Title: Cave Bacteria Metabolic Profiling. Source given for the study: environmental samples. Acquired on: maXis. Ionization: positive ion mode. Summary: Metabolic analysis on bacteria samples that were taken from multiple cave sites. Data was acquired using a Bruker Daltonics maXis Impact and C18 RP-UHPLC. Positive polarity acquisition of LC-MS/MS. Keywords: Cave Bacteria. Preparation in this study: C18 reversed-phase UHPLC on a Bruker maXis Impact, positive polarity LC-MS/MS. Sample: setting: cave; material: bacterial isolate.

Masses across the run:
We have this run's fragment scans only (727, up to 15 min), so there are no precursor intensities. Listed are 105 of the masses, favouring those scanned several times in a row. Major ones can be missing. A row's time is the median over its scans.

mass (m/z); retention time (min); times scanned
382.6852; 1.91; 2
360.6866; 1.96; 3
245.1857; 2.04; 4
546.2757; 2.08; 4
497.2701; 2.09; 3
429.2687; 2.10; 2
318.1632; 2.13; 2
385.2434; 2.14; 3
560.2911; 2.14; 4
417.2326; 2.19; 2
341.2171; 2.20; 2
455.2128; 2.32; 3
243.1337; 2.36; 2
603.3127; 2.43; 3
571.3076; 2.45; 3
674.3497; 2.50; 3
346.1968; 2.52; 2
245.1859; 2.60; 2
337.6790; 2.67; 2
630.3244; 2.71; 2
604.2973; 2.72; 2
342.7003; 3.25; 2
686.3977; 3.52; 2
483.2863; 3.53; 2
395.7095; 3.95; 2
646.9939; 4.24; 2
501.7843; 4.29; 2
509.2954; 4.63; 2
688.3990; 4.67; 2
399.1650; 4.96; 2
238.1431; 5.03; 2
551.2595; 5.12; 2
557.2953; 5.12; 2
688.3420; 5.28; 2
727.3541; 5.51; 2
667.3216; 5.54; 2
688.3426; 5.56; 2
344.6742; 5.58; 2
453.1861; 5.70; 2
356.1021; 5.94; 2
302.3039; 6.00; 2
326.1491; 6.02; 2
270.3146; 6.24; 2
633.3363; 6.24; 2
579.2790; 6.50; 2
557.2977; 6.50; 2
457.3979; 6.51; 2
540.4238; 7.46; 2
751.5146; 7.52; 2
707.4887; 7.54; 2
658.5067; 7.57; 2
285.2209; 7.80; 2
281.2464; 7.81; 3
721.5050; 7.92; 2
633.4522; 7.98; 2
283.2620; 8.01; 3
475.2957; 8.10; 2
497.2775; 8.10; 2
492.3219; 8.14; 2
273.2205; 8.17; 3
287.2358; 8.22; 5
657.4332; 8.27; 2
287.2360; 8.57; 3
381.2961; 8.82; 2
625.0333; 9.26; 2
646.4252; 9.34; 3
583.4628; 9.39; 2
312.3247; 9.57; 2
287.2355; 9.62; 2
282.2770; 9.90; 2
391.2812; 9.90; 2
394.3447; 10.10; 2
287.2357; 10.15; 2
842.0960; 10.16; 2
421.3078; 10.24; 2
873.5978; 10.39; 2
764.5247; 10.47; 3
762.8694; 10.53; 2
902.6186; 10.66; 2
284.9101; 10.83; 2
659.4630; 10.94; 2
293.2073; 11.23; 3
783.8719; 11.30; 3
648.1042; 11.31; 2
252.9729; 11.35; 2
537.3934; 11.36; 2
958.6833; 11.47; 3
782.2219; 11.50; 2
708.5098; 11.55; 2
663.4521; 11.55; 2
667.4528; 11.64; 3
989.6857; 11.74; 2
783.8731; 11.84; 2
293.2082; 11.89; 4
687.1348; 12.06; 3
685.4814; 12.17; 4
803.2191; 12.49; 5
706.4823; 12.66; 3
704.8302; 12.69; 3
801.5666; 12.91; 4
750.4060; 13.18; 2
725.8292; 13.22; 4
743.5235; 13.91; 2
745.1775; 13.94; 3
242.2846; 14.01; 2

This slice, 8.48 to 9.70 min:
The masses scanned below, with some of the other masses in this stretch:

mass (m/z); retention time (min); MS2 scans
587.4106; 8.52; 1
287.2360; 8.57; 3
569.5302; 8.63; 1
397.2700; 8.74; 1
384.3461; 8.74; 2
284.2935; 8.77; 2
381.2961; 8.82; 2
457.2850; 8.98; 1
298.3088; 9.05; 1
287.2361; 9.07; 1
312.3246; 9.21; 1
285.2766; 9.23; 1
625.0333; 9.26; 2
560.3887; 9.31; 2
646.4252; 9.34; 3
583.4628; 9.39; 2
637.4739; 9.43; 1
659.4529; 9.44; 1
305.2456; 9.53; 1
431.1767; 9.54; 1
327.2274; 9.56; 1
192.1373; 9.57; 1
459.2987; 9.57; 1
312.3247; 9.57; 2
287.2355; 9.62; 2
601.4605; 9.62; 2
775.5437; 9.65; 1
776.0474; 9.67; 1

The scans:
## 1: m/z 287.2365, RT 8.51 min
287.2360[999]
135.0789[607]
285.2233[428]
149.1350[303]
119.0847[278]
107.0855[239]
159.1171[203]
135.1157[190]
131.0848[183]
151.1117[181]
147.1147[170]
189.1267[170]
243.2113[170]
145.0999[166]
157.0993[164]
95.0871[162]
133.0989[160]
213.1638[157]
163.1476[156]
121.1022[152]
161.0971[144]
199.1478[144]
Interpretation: Ion formula C20H31O+; adduct and structure open.
Candidates for C20H30O [M+H]+, with the chance of each: CC(=O)C1=C2CC(C)=CC3C(C(C)C)CCC3(C)C2CC1 0.08 | CC1=CCC2C(C(C)C)CC(=O)C2(C)C=C2C(C)CCC12 0.05 | other 0.87
Peaks: 95.0871 C7H11+ | 107.0855 C8H11+ | 119.0847 C9H11+ | 121.1022 C9H13+ | 131.0848 C10H11+ | 135.0789 C9H11O+ | 135.1157 C10H15+ | 145.0999 C11H13+ | 151.1117 C10H15O+ | 159.1171 C12H15+ | 161.0971 C11H13O+ | 163.1476 C12H19+ | 189.1267 C13H17O+ | 199.1478 C15H19+ | 213.1638 C16H21+ | 243.2113 C18H27+ | 287.2360 C20H31O+ precursor

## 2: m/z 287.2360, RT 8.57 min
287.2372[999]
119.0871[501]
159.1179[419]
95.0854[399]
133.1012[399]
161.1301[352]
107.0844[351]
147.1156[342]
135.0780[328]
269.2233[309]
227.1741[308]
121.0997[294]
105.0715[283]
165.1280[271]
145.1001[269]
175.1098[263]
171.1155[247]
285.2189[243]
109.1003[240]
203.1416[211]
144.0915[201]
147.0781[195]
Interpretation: Ion formula C20H31O+; adduct and structure open.
Peaks: 95.0854 C7H11+ | 105.0715 C8H9+ | 107.0844 C8H11+ | 109.1003 C8H13+ | 119.0871 C9H11+ | 121.0997 C9H13+ | 133.1012 C10H13+ | 145.1001 C11H13+ | 147.1156 C11H15+ | 159.1179 C12H15+ | 165.1280 C11H17O+ | 171.1155 C13H15+ | 175.1098 C12H15O+ | 203.1416 C14H19O+ | 287.2372 C20H31O+ precursor

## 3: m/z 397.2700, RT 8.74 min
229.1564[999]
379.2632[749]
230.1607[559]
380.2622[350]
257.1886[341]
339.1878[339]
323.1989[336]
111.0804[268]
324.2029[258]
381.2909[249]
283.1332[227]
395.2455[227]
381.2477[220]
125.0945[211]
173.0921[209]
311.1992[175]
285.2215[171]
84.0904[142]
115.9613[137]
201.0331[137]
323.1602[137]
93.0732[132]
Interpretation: Mass differences fit H2O to 379.2632. Tentative formulas, best first: C21H37N2O5+ 0.46. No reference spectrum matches.

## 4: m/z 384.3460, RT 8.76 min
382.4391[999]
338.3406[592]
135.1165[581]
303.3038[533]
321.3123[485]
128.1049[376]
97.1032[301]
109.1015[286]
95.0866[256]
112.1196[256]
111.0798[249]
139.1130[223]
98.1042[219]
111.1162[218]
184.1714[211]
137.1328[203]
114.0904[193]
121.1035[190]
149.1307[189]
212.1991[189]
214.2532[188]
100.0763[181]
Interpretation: Ion formula probably C23H46NO3+.
Candidates for C23H45NO3 [M+H]+, with the chance of each: 23-amino-23-oxotricosanoic acid, NC(=O)CCCCCCCCCCCCCCCCCCCCCC(=O)O 0.29 | other 0.71
Peaks: 95.0866 C7H11+ | 100.0763 C5H10NO+ | 109.1015 C8H13+ | 111.0798 C7H11O+ | 111.1162 C8H15+ | 114.0904 C6H12NO+ | 135.1165 C10H15+ | 137.1328 C10H17+ | 139.1130 C9H15O+ | 149.1307 C11H17+ | 184.1714 C11H22NO+ | 212.1991 C13H26NO+ | 214.2532 C14H32N+ | 303.3038 C22H39+ | 321.3123 C22H41O+ | 338.3406 C22H44NO+

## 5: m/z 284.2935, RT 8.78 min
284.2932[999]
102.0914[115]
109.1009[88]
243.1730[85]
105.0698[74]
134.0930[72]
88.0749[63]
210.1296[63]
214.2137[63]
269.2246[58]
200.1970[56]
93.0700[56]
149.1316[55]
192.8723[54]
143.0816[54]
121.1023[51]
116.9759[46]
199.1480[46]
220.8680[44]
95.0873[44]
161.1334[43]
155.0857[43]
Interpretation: Ion formula probably C18H38NO+. A better scan would help confirm this.

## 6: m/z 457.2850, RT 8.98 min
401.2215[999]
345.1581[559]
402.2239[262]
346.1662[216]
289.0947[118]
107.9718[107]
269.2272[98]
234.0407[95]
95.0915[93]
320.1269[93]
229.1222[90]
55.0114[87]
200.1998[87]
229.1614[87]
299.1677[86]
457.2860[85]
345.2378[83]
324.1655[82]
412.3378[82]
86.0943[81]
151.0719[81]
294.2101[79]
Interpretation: Ion formula probably C28H42O3P+. Another ion of the same compound would help confirm this.
Peaks: 269.2272 C20H29+ | 345.1581 C20H26O3P+ | 401.2215 C24H34O3P+ | 457.2860 C28H42O3P+ precursor

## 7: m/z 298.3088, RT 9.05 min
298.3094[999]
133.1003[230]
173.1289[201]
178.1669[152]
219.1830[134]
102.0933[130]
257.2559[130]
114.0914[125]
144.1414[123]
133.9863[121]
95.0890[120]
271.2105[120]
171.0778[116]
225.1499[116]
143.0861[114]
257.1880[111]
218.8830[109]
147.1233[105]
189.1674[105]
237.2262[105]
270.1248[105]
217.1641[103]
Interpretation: Ion formula probably C19H40NO+. A better scan would help confirm this. Some main peaks are unassigned, so the spectrum may be mixed.

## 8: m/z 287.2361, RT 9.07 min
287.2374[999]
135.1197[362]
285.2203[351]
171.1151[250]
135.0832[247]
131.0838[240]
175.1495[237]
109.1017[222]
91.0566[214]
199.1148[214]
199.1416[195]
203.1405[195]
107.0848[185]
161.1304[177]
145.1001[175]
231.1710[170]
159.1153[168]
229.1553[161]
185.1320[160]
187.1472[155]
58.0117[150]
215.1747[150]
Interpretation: Ion formula C20H31O+; adduct and structure open. Some main peaks are unassigned, so the spectrum may be mixed.

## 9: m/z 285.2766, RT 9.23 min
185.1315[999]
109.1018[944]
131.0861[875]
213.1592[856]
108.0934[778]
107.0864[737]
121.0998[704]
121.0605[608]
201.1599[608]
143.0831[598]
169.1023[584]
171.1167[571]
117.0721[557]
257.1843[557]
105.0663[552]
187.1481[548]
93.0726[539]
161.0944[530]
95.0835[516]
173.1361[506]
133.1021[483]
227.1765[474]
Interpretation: Ion formula probably C18H37O2+. A better scan would help confirm this. Some main peaks are unassigned, so the spectrum may be mixed.

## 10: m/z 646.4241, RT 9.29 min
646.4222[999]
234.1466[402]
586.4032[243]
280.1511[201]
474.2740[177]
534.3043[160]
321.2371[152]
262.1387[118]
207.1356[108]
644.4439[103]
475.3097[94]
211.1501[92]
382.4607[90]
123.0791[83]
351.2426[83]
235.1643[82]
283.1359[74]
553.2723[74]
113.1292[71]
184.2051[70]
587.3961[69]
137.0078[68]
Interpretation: Ion formula probably C35H61NNaO8+. A better scan would help confirm this.
Peaks: 137.0078 C3H5O6+ | 184.2051 C12H26N+ | 207.1356 C11H20NaO2+ | 211.1501 C16H19+ | 235.1643 C13H24NaO2+ | 262.1387 C13H21NNaO3+ | 280.1511 C13H23NNaO4+ | 321.2371 C18H34NaO3+ | 475.3097 C28H43O6+ | 534.3043 C27H45NNaO8+ | 586.4032 C33H57NNaO6+ | 646.4222 C35H61NNaO8+ precursor

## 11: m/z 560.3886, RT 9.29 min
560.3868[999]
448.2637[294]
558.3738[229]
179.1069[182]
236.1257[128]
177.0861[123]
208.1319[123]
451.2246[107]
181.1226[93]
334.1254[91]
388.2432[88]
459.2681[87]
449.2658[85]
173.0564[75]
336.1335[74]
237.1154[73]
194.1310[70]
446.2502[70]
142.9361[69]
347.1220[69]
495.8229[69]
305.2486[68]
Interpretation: Ion formula probably C31H55NNaO6+. A better scan would help confirm this.
Peaks: 173.0564 C9H10NaO2+ | 179.1069 C11H15O2+ | 181.1226 C11H17O2+ | 334.1254 C15H21NNaO6+ | 388.2432 C21H35NNaO4+ | 446.2502 C23H37NNaO6+ | 448.2637 C23H39NNaO6+ | 459.2681 C25H40NaO6+ | 560.3868 C31H55NNaO6+ precursor

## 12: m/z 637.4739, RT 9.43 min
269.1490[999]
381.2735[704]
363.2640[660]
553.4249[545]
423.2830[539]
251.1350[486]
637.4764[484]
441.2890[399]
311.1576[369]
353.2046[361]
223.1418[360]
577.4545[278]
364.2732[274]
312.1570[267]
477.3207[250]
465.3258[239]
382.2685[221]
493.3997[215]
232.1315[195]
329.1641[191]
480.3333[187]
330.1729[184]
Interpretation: Ion formula probably C36H65N2O7+. Another ion of the same compound would help confirm this.
Peaks: 232.1315 C14H18NO2+ | 269.1490 C13H21N2O4+ | 353.2046 C18H29N2O5+ | 363.2640 C21H35N2O3+ | 381.2735 C21H37N2O4+ | 423.2830 C23H39N2O5+ | 441.2890 C24H41O7+ | 465.3258 C27H45O6+ | 477.3207 C28H45O6+ | 480.3333 C27H46NO6+ | 577.4545 C34H61N2O5+ | 637.4764 C36H65N2O7+ precursor

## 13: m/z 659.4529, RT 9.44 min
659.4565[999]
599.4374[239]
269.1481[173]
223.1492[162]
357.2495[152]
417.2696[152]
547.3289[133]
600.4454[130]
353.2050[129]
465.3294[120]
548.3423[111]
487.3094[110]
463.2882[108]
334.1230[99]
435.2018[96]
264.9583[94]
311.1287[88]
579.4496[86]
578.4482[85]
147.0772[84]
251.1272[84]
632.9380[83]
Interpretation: Likely formula C36H64N2O7 ([M+Na]+, ion C36H64N2NaO7+). A better scan would help confirm this.
Peaks: 223.1492 C17H19+ | 357.2495 C20H34N2NaO2+ | 487.3094 C26H44N2NaO5+ | 579.4496 C35H60N2NaO3+ | 599.4374 C34H60N2NaO5+ | 659.4565 C36H64N2NaO7+ precursor

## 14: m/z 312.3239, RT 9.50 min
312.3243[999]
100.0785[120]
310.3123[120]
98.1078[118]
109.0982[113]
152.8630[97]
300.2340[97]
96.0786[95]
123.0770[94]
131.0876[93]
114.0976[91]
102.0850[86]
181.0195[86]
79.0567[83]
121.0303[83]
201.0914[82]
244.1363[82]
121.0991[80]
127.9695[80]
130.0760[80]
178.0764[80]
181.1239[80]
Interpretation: Ion formula probably C20H42NO+. A better scan would help confirm this.

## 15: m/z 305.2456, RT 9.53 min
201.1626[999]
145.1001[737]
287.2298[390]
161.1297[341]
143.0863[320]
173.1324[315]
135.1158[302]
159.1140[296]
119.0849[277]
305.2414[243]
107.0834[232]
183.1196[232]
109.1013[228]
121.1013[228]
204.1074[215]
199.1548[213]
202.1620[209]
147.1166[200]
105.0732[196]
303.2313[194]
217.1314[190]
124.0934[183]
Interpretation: Ion formula C20H33O2+; adduct and structure open. Some main peaks are unassigned, so the spectrum may be mixed.

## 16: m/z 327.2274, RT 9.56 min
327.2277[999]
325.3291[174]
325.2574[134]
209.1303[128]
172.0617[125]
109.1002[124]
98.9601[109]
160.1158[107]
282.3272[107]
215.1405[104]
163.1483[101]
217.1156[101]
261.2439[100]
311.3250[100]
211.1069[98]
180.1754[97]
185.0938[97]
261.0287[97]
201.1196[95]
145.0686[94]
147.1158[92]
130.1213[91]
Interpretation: Ion formula C20H32NaO2+; adduct and structure open. Another ion of the same compound would help confirm this.

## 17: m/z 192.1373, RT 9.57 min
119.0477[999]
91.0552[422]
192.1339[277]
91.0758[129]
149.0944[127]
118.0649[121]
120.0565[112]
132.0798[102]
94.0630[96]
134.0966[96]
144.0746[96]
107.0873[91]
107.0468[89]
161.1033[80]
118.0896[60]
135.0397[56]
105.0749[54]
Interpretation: Tentatively DEET, CCN(CC)C(=O)c1cccc(C)c1 or a related isomer (C12H17NO, [M+H]+). Likely class: Benzene and substituted derivatives.
Candidates for C12H17NO [M+H]+, with the chance of each: DEET, CCN(CC)C(=O)c1cccc(C)c1 0.41 | N,N-diethyl-2-methylbenzamide, CCN(CC)C(=O)c1ccccc1C 0.04 | other 0.55
Peaks: 91.0552 C7H7+ | 107.0873 C8H11+ | 118.0649 C8H8N+ | 119.0477 C8H7O+ | 132.0798 C9H10N+ | 134.0966 C9H12N+ | 149.0944 C10H13O+

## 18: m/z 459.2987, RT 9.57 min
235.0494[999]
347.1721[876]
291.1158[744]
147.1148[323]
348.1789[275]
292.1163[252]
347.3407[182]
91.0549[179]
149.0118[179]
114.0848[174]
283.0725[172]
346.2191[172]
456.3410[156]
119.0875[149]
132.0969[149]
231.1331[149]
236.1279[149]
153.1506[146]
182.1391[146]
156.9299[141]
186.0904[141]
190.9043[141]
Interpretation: Ion formula probably C28H40N2NaO2+. A better scan would help confirm this.
Peaks: 91.0549 C7H7+ | 119.0875 C9H11+ | 231.1331 C13H20NaO2+ | 346.2191 C24H28NO+ | 347.1721 C20H24N2NaO2+

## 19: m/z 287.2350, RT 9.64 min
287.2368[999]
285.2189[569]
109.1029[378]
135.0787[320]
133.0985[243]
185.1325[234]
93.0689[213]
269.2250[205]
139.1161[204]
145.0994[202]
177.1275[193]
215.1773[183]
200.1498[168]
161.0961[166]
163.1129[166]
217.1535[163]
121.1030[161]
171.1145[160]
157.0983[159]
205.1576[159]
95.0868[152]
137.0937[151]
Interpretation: Ion formula probably C20H31O+.

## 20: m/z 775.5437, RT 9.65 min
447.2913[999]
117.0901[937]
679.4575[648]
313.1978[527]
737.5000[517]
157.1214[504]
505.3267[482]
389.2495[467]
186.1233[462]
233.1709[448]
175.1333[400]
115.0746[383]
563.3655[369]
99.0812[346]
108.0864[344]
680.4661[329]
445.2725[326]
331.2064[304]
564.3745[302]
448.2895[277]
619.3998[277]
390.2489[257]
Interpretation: Ion formula probably C42H80O10P+. A better scan would help confirm this.
Peaks: 99.0812 C6H11O+ | 115.0746 C6H11O2+ | 117.0901 C6H13O2+ | 157.1214 C9H17O2+ | 175.1333 C9H19O3+ | 445.2725 C23H42O6P+ | 505.3267 C26H50O7P+ | 563.3655 C29H56O8P+ | 619.3998 C32H60O9P+ | 679.4575 C35H68O10P+

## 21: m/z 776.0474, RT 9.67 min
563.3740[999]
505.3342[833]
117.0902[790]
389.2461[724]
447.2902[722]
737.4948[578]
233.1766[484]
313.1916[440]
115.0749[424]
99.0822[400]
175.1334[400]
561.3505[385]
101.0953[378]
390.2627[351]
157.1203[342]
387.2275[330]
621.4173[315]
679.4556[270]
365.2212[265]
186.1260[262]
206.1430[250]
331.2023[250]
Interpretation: Small ions: 99.0822 C6H11O+. No confident formula. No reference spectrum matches.

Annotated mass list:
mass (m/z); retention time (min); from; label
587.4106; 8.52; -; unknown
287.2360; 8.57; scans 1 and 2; C20H31O+
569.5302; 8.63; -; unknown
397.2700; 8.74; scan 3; unknown
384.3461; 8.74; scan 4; tentatively C23H46NO3+
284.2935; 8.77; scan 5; tentatively C18H38NO+
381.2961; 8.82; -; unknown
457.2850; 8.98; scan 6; tentatively C28H42O3P+
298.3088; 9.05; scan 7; tentatively C19H40NO+ (the spectrum may be mixed)
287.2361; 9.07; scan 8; probably C20H31O+ (the spectrum may be mixed)
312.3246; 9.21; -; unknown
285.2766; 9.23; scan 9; tentatively C18H37O2+ (the spectrum may be mixed)
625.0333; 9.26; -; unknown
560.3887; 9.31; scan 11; tentatively C31H55NNaO6+
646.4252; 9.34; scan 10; tentatively C35H61NNaO8+
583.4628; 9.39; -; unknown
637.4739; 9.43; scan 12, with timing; probably [M+H]+ of the molecule that gives 659.4529 (C36H64N2O7)
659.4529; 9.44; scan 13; probably C36H64N2O7 [M+Na]+
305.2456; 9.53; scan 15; probably C20H33O2+ (the spectrum may be mixed)
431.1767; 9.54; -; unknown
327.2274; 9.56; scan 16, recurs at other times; probably C20H32NaO2+ (perhaps background, or a peak's tail)
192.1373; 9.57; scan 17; tentatively DEET or an isomer, C12H17NO [M+H]+
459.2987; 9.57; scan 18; tentatively C28H40N2NaO2+
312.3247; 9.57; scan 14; tentatively C20H42NO+
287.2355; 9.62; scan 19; tentatively C20H31O+
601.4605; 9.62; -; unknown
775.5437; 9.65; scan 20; tentatively C42H80O10P+
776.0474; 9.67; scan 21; unknown

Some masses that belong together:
- At 9.44 min, 2 masses probably come from one molecule, C36H64N2O7: 659.4529 [M+Na]+ and 637.4739 [M+H]+.